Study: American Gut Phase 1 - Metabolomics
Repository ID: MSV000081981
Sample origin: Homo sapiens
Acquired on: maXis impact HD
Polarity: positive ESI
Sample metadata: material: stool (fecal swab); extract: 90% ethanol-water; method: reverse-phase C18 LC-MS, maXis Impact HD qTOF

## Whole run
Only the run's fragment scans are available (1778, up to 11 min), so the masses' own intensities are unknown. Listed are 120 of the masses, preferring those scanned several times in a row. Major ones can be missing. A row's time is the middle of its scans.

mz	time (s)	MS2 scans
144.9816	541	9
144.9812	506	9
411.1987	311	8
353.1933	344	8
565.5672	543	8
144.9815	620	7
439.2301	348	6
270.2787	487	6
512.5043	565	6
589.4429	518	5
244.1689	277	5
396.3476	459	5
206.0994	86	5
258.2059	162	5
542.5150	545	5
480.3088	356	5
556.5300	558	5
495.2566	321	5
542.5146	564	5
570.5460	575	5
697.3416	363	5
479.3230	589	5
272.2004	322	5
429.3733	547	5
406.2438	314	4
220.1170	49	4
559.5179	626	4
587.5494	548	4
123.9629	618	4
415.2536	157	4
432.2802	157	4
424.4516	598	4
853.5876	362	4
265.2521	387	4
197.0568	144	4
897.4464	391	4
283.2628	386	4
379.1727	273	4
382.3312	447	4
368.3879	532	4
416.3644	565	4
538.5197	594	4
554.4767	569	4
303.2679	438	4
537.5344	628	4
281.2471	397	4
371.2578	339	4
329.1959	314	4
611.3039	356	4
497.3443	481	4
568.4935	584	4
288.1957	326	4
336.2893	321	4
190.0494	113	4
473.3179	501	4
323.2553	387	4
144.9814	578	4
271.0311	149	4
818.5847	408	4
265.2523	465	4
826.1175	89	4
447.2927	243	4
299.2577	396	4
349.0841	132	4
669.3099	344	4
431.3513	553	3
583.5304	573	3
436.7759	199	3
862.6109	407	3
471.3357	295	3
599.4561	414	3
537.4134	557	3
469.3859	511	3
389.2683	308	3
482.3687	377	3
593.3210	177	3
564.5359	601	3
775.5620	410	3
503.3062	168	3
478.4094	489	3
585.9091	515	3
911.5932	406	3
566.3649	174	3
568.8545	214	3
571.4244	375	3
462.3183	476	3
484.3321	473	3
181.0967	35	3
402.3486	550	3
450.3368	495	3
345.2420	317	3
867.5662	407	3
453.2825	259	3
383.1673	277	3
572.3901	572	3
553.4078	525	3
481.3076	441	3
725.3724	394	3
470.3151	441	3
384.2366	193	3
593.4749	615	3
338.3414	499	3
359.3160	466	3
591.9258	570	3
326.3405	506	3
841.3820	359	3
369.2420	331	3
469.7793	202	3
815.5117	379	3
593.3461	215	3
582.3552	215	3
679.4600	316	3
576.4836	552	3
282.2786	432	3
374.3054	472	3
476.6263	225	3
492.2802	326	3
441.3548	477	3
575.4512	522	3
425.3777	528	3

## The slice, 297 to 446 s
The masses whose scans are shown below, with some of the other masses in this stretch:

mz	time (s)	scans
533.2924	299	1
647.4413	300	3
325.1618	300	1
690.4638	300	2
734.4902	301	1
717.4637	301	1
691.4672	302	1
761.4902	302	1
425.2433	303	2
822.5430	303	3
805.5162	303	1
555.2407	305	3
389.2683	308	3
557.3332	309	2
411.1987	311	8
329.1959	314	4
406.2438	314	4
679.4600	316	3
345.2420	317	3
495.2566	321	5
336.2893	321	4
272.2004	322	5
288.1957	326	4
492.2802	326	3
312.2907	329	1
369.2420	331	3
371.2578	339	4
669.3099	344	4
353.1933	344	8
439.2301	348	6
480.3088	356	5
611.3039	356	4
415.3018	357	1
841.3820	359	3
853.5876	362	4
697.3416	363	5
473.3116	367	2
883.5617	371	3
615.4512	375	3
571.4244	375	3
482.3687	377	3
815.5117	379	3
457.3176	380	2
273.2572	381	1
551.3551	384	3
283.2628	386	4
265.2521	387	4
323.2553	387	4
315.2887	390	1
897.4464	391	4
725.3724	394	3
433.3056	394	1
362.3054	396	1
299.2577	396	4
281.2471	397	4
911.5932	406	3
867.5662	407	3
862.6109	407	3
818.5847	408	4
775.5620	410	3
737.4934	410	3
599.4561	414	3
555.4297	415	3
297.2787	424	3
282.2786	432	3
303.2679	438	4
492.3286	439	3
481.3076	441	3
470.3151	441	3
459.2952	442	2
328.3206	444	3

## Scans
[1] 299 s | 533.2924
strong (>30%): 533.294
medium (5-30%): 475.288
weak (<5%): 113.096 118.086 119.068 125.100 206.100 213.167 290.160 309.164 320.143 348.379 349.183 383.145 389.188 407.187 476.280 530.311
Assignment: Fragments with one fitting formula: 118.086 C5H12NO2+, 113.096 C7H13O+. Formula: undetermined. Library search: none.

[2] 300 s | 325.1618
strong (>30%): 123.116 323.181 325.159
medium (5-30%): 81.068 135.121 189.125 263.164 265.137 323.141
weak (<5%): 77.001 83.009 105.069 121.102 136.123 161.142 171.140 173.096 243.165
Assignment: Ion formula probably C15H26NaO6+.

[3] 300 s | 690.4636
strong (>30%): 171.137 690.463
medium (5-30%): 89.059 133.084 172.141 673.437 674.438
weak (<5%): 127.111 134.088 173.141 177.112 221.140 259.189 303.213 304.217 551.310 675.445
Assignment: Likely CCCCCCCC(=O)OCCOCCOCCOCCOCCOCCOCCOCCOCCOCCOCCOCCO (C32H64O14, [M+NH4]+). (p = 0.78). Class: Fatty Acyls.
Peak assignments: 690.463 C32H68NO14+ precursor; 177.112 C8H17O4+ from *CCOCCOCCOCCO; 171.137 C10H19O2+ from *CCOC(=O)CCCCCCC; 133.084 C6H13O3+ from *CCOCCOCCO; 89.059 C4H9O2+ from *CCOCCO
Ranked candidates for C32H64O14 [M+NH4]+: CCCCCCCC(=O)OCCOCCOCCOCCOCCOCCOCCOCCOCCOCCOCCOCCO, p=0.78; other, p=0.22

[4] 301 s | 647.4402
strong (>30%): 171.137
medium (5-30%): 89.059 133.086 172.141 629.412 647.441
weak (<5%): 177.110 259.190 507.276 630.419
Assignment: Fragments with one fitting formula: 133.086 C6H13O3+, 89.059 C4H9O2+. Ranked ion formulas (unconfirmed): C34H63O11+, score 0.10. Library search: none.

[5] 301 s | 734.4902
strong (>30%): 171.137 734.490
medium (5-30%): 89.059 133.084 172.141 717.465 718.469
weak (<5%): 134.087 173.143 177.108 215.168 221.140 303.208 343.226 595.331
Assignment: Likely CCCCCCCC(=O)OCCOCCOCCOCCOCCOCCOCCOCCOCCOCCOCCOCCOCCO (C34H68O15, [M+NH4]+). (p = 0.74). Class: Fatty Acyls.
Peak assignments: 734.490 C34H72NO15+ precursor; 171.137 C10H19O2+ from *CCOC(=O)CCCCCCC; 89.059 C4H9O2+ from *CCOCCO
Ranked candidates for C34H68O15 [M+NH4]+: CCCCCCCC(=O)OCCOCCOCCOCCOCCOCCOCCOCCOCCOCCOCCOCCOCCO, p=0.74; CCCCC(CC)C(=O)OCCOCCOCCOCCOCCOCCOCCOCCOCCOCCOCCOCCOCCO, p=0.04; other, p=0.22

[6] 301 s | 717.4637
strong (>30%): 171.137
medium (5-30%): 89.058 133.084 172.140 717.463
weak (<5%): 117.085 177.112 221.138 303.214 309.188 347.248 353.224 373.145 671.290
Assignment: Comes out with scan 5, and together they fit one molecule, C34H68O15, as [M+NH4]+ there and [M+H]+ here. Likely CCCCCCCC(=O)OCCOCCOCCOCCOCCOCCOCCOCCOCCOCCOCCOCCOCCO (C34H68O15, [M+H]+). (p = 0.75). Class: Fatty Acyls.
Peak assignments: 717.463 C34H69O15+ precursor; 177.112 C8H17O4+ from *CCOCCOCCOCCO; 171.137 C10H19O2+ from *CCOC(=O)CCCCCCC; 133.084 C6H13O3+ from *CCOCCOCCO
Ranked candidates for C34H68O15 [M+H]+: CCCCCCCC(=O)OCCOCCOCCOCCOCCOCCOCCOCCOCCOCCOCCOCCOCCO, p=0.75; other, p=0.25

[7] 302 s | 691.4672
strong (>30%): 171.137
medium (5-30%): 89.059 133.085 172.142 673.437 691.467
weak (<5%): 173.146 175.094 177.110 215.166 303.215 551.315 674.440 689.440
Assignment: Likely CCCCCCCC(=O)OCCOCCOCCOCCOCCOCCOCCOCCOCCOCCOCCOCCO (C32H64O14, [M+NH4]+). (p = 0.71) Class: Fatty Acyls. The selected precursor is its M+1 isotope peak.

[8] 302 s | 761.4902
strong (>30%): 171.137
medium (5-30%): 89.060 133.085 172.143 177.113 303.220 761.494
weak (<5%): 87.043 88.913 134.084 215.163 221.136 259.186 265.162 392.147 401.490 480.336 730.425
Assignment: [M+H]+ of C36H72O16; best candidate, uncertain: CCCCCCCC(=O)OCCOCCOCCOCCOCCOCCOCCOCCOCCOCCOCCOCCOCCOCCO. (p = 0.67). Class: Fatty Acyls.
Peak assignments: 171.137 C10H19O2+; 133.085 C6H13O3+; 89.060 C4H9O2+
Ranked candidates for C36H72O16 [M+H]+: CCCCCCCC(=O)OCCOCCOCCOCCOCCOCCOCCOCCOCCOCCOCCOCCOCCOCCO, p=0.67; CCCCC(CC)C(=O)OCCOCCOCCOCCOCCOCCOCCOCCOCCOCCOCCOCCOCCOCCO, p=0.06; other, p=0.27

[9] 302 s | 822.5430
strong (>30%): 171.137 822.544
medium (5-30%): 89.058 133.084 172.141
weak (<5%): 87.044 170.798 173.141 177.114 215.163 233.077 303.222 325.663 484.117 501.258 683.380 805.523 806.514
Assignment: Likely CCCCCCCC(=O)OCCOCCOCCOCCOCCOCCOCCOCCOCCOCCOCCOCCOCCOCCOCCO (C38H76O17, [M+NH4]+). (p = 0.72). Class: Fatty Acyls.
Peak assignments: 822.544 C38H80NO17+ precursor; 171.137 C10H19O2+ from *CCOC(=O)CCCCCCC; 133.084 C6H13O3+ from *CCOCCOCCO; 89.058 C4H9O2+ from *CCOCCO
Ranked candidates for C38H76O17 [M+NH4]+: CCCCCCCC(=O)OCCOCCOCCOCCOCCOCCOCCOCCOCCOCCOCCOCCOCCOCCOCCO, p=0.72; CCCCC(CC)C(=O)OCCOCCOCCOCCOCCOCCOCCOCCOCCOCCOCCOCCOCCOCCOCCO, p=0.04; other, p=0.24

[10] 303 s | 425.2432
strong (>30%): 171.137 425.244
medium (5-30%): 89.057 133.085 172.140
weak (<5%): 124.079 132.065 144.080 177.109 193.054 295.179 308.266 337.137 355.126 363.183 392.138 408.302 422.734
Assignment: Ion formula probably C25H33N2O4+. (p = 0.57).
Peak assignments: 425.244 C25H33N2O4+ precursor; 295.179 C19H23N2O+ loss of C6H10O3; 171.137 C10H19O2+; 144.080 C10H10N+; 132.065 C5H10NO3+

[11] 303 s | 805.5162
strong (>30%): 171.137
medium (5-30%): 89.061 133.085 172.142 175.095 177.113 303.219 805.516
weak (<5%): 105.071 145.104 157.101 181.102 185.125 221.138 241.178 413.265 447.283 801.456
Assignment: Appears at about the same time as scan 9, and together they fit one molecule, C38H76O17, as [M+NH4]+ there and [M+H]+ here. The ion is then C38H77O17+.
Peak assignments: 805.516 C38H77O17+ precursor; 413.265 C26H37O4+; 241.178 C14H25O3+; 175.095 C8H15O4+; 171.137 C10H19O2+; 133.085 C6H13O3+
Ranked candidates for C38H76O17 [M+H]+: CCCCC(CC)C(=O)OCCOCCOCCOCCOCCOCCOCCOCCOCCOCCOCCOCCOCCOCCOCCO, p=0.09; CCCCCCCC(=O)OCCOCCOCCOCCOCCOCCOCCOCCOCCOCCOCCOCCOCCOCCOCCO, p=0.06; other, p=0.85

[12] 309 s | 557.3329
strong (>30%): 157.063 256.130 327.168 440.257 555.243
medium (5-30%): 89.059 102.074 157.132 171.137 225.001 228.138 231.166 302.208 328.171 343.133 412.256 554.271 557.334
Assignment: [M+H]+ of C30H44N4O6; probably Turnagainolide B, CCC(C)C1NC(=O)C(C)NC(=O)C(C(C)C)NC(=O)CC(C=Cc2ccccc2)OC(=O)C(C(C)C)NC1=O or a near isomer. (p = 0.72).
Peak assignments: 557.334 C30H45N4O6+ precursor; 440.257 C28H32N4O+•; 412.256 C24H34N3O3+ loss of C6H11NO3; 327.168 C19H23N2O3+; 228.138 C15H18NO+; 171.137 C10H19O2+; 157.132 C8H17N2O+; 157.063 C11H9O+

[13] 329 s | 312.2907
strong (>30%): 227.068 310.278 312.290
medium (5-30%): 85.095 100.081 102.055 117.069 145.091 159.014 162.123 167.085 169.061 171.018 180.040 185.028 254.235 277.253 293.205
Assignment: Neutral losses: H2O + NH3 to 277.253. Fragments with one fitting formula: 102.055 C4H8NO2+. Formula: undetermined. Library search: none.

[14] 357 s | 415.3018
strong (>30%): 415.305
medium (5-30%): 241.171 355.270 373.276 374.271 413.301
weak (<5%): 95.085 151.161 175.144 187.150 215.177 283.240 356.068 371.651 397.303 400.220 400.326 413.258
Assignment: Fragments with one fitting formula: 95.085 C7H11+. Formula: undetermined. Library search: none.

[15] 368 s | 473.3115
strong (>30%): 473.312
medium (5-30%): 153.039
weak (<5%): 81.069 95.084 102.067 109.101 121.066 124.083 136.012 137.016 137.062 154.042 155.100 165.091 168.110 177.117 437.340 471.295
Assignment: Ion formula probably C26H41N4O4+. This spectrum alone may not be enough to confirm it. (p = 0.59).
Peak assignments: 473.312 C26H41N4O4+ precursor; 153.039 C5H5N4O2+; 109.101 C8H13+; 95.084 C7H11+; 81.069 C6H9+
Ranked candidates for C13H20N2O2 [2M+H]+: N-(4-aminobutyl)-3-(4-hydroxyphenyl)propanimidic acid, NCCCCNC(=O)CCc1ccc(O)cc1, p=0.16; N-(4-aminobutyl)-3-(2-hydroxyphenyl)propanamide, NCCCCNC(=O)CCc1ccccc1O, p=0.11; N-(4-aminobutyl)-3-phenoxypropanamide, NCCCCNC(=O)CCOc1ccccc1, p=0.08; NCCCCNCC1COc2ccccc2O1, p=0.03; other, p=0.62

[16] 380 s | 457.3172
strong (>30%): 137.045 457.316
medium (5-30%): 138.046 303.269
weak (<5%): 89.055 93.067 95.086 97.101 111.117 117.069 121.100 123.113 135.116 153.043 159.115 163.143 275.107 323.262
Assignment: Ion formula probably C26H41N4O3+. (p = 0.56).
Peak assignments: 457.316 C26H41N4O3+ precursor; 137.045 C5H5N4O+; 95.086 C7H11+

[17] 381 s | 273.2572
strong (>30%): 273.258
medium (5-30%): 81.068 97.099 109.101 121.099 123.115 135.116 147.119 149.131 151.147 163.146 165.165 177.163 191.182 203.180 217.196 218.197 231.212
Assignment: Ion formula C20H33+; adduct and structure open.

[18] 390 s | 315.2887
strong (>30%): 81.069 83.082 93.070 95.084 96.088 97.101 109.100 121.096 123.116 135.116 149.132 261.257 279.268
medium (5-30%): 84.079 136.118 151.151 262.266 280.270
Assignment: Likely formula C19H38O3 ([M+H]+, ion C19H39O3+). (p = 0.92).
Peak assignments: 279.268 C19H35O+ loss of 2 H2O; 261.257 C19H33+ loss of 3 H2O; 149.132 C11H17+; 135.116 C10H15+; 123.116 C9H15+; 109.100 C8H13+; 97.101 C7H13+; 93.070 C7H9+; 81.069 C6H9+

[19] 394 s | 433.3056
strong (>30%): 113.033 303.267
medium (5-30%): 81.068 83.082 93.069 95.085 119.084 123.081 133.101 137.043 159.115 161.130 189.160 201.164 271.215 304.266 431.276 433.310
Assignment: Ion formula probably C25H41N2O4+. (p = 0.69).
Peak assignments: 303.267 C21H35O+ loss of C4H6N2O3; 271.215 C18H27N2+ loss of C7H14O4; 133.101 C10H13+; 95.085 C7H11+; 93.069 C7H9+; 81.068 C6H9+

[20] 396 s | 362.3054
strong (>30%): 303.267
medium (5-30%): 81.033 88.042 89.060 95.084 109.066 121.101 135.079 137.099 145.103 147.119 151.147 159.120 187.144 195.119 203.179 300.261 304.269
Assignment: Ion formula C23H40NO2+; adduct and structure open. (p = 0.91).
Peak assignments: 303.267 C21H35O+ loss of C2H5NO; 203.179 C15H23+ loss of C8H17NO2; 151.147 C11H19+; 135.079 C9H11O+; 121.101 C9H13+; 95.084 C7H11+; 81.033 C5H5O+

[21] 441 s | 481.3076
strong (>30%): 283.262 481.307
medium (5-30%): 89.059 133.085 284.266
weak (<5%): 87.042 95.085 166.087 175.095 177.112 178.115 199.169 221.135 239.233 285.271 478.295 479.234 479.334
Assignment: Ion formula probably C29H46KO3+. This ion alone may not settle the call. (p = 0.54).
Peak assignments: 481.307 C29H46KO3+ precursor; 283.262 C18H35O2+ loss of C11H11KO

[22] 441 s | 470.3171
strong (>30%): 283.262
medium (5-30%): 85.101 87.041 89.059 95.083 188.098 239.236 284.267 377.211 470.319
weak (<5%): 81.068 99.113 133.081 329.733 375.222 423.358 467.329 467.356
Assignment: Fragments with one fitting formula: 89.059 C4H9O2+, 85.101 C6H13+. Formula: undetermined. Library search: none.

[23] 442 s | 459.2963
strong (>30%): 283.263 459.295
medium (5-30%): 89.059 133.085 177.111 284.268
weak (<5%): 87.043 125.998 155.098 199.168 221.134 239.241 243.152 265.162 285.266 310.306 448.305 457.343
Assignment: Ion formula probably C28H40N2NaO2+. This ion alone may not settle the call. (p = 0.54).
Peak assignments: 459.295 C28H40N2NaO2+ precursor; 283.263 C18H35O2+ loss of C10H5N2Na; 199.168 C12H23O2+; 87.043 C4H7O2+

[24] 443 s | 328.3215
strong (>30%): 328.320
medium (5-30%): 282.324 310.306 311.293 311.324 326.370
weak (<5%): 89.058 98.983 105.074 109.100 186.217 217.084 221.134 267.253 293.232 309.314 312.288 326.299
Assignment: Ion formula C20H42NO2+; adduct and structure open.

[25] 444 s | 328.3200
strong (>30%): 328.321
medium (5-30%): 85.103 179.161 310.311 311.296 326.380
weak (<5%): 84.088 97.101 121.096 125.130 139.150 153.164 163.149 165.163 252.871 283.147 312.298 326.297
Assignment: Fragments with one fitting formula: 121.096 C4H13N2O2+, 97.101 C7H13+. Formula: undetermined. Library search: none.

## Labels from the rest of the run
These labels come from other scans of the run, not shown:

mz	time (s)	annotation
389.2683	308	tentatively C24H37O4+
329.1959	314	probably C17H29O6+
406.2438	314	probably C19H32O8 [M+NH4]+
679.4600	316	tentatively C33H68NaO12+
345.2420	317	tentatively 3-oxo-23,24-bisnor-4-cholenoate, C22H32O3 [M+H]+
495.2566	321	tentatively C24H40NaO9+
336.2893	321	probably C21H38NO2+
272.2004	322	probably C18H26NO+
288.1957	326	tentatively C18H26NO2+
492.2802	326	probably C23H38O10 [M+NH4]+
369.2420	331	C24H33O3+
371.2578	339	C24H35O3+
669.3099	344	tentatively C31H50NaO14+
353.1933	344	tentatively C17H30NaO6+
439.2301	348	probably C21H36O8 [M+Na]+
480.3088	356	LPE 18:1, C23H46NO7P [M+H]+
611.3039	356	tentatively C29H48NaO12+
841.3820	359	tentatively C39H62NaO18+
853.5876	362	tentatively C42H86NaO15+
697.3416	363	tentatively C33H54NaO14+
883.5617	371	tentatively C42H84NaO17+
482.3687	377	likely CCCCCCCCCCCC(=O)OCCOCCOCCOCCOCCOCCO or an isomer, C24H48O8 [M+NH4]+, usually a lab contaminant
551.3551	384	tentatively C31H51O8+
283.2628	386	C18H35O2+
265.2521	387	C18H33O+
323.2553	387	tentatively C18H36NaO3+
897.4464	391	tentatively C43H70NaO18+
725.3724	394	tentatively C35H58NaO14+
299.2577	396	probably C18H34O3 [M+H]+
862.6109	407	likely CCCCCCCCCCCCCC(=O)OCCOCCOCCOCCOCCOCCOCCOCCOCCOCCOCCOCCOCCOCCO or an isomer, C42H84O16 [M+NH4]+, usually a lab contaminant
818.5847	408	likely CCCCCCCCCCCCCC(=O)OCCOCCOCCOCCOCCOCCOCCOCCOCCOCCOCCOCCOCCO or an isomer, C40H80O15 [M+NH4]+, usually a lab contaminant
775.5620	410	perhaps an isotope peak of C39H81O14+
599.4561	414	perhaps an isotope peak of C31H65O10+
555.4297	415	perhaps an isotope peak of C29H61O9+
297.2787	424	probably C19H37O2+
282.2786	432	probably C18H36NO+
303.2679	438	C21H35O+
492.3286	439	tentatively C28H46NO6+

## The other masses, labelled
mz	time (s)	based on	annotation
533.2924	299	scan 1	unlabelled
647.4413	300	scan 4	unlabelled
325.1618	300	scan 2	tentatively C15H26NaO6+
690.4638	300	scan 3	likely CCCCCCCC(=O)OCCOCCOCCOCCOCCOCCOCCOCCOCCOCCOCCOCCO, C32H64O14 [M+NH4]+, usually a lab contaminant
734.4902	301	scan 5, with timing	probably [M+NH4]+ of the molecule that gives 717.4637 (C34H68O15), usually a lab contaminant
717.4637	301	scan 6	likely CCCCCCCC(=O)OCCOCCOCCOCCOCCOCCOCCOCCOCCOCCOCCOCCOCCO, C34H68O15 [M+H]+, usually a lab contaminant
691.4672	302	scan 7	perhaps an isotope peak of C32H68NO14+
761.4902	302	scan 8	tentatively CCCCCCCC(=O)OCCOCCOCCOCCOCCOCCOCCOCCOCCOCCOCCOCCOCCOCCO, C36H72O16 [M+H]+, usually a lab contaminant
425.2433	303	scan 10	tentatively C25H33N2O4+
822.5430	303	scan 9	likely CCCCCCCC(=O)OCCOCCOCCOCCOCCOCCOCCOCCOCCOCCOCCOCCOCCOCCOCCO, C38H76O17 [M+NH4]+, usually a lab contaminant
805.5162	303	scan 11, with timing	probably [M+H]+ of the molecule that gives 822.5430 (C38H76O17), usually a lab contaminant
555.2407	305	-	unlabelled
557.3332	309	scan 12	likely Turnagainolide B or an isomer, C30H44N4O6 [M+H]+
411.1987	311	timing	probably [M+Na]+ of the molecule that gives 406.2438 (C19H32O8)
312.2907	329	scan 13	unlabelled
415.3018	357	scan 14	unlabelled
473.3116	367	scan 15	tentatively C26H41N4O4+
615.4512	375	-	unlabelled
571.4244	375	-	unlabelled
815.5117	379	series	probably a PEG-type polymer or detergent, in a series with steps of C2H4O
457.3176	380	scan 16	tentatively C26H41N4O3+
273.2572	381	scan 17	probably C20H33+
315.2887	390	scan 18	probably C19H38O3 [M+H]+
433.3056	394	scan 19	tentatively C25H41N2O4+
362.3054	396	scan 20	C23H40NO2+
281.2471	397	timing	probably [M+H-H2O]+ of the molecule that gives 299.2577 (C18H34O3)
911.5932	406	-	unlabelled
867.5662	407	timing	probably [M+Na]+ of the molecule that gives 862.6109 (C42H84O16), usually a lab contaminant
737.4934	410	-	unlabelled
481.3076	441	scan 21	tentatively C29H46KO3+
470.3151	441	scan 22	unlabelled
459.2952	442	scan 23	tentatively C28H40N2NaO2+
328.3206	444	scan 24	probably C20H42NO2+

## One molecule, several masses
- At 301 s, 2 masses probably come from one molecule, likely CCCCCCCC(=O)OCCOCCOCCOCCOCCOCCOCCOCCOCCOCCOCCOCCOCCO (C34H68O15), usually a lab contaminant: 717.4637 [M+H]+ and 734.4902 [M+NH4]+.
- At 303 s, 2 masses probably come from one molecule, likely CCCCCCCC(=O)OCCOCCOCCOCCOCCOCCOCCOCCOCCOCCOCCOCCOCCOCCOCCO (C38H76O17), usually a lab contaminant: 822.5430 [M+NH4]+ and 805.5162 [M+H]+.
- At 314 s, 2 masses probably come from one molecule, C19H32O8: 406.2438 [M+NH4]+ and 411.1987 [M+Na]+.
- At 396 s, 2 masses probably come from one molecule, C18H34O3: 299.2577 [M+H]+ and 281.2471 [M+H-H2O]+.
- At 407 s, 2 masses probably come from one molecule, likely CCCCCCCCCCCCCC(=O)OCCOCCOCCOCCOCCOCCOCCOCCOCCOCCOCCOCCOCCOCCO or an isomer (C42H84O16), usually a lab contaminant: 862.6109 [M+NH4]+ and 867.5662 [M+Na]+.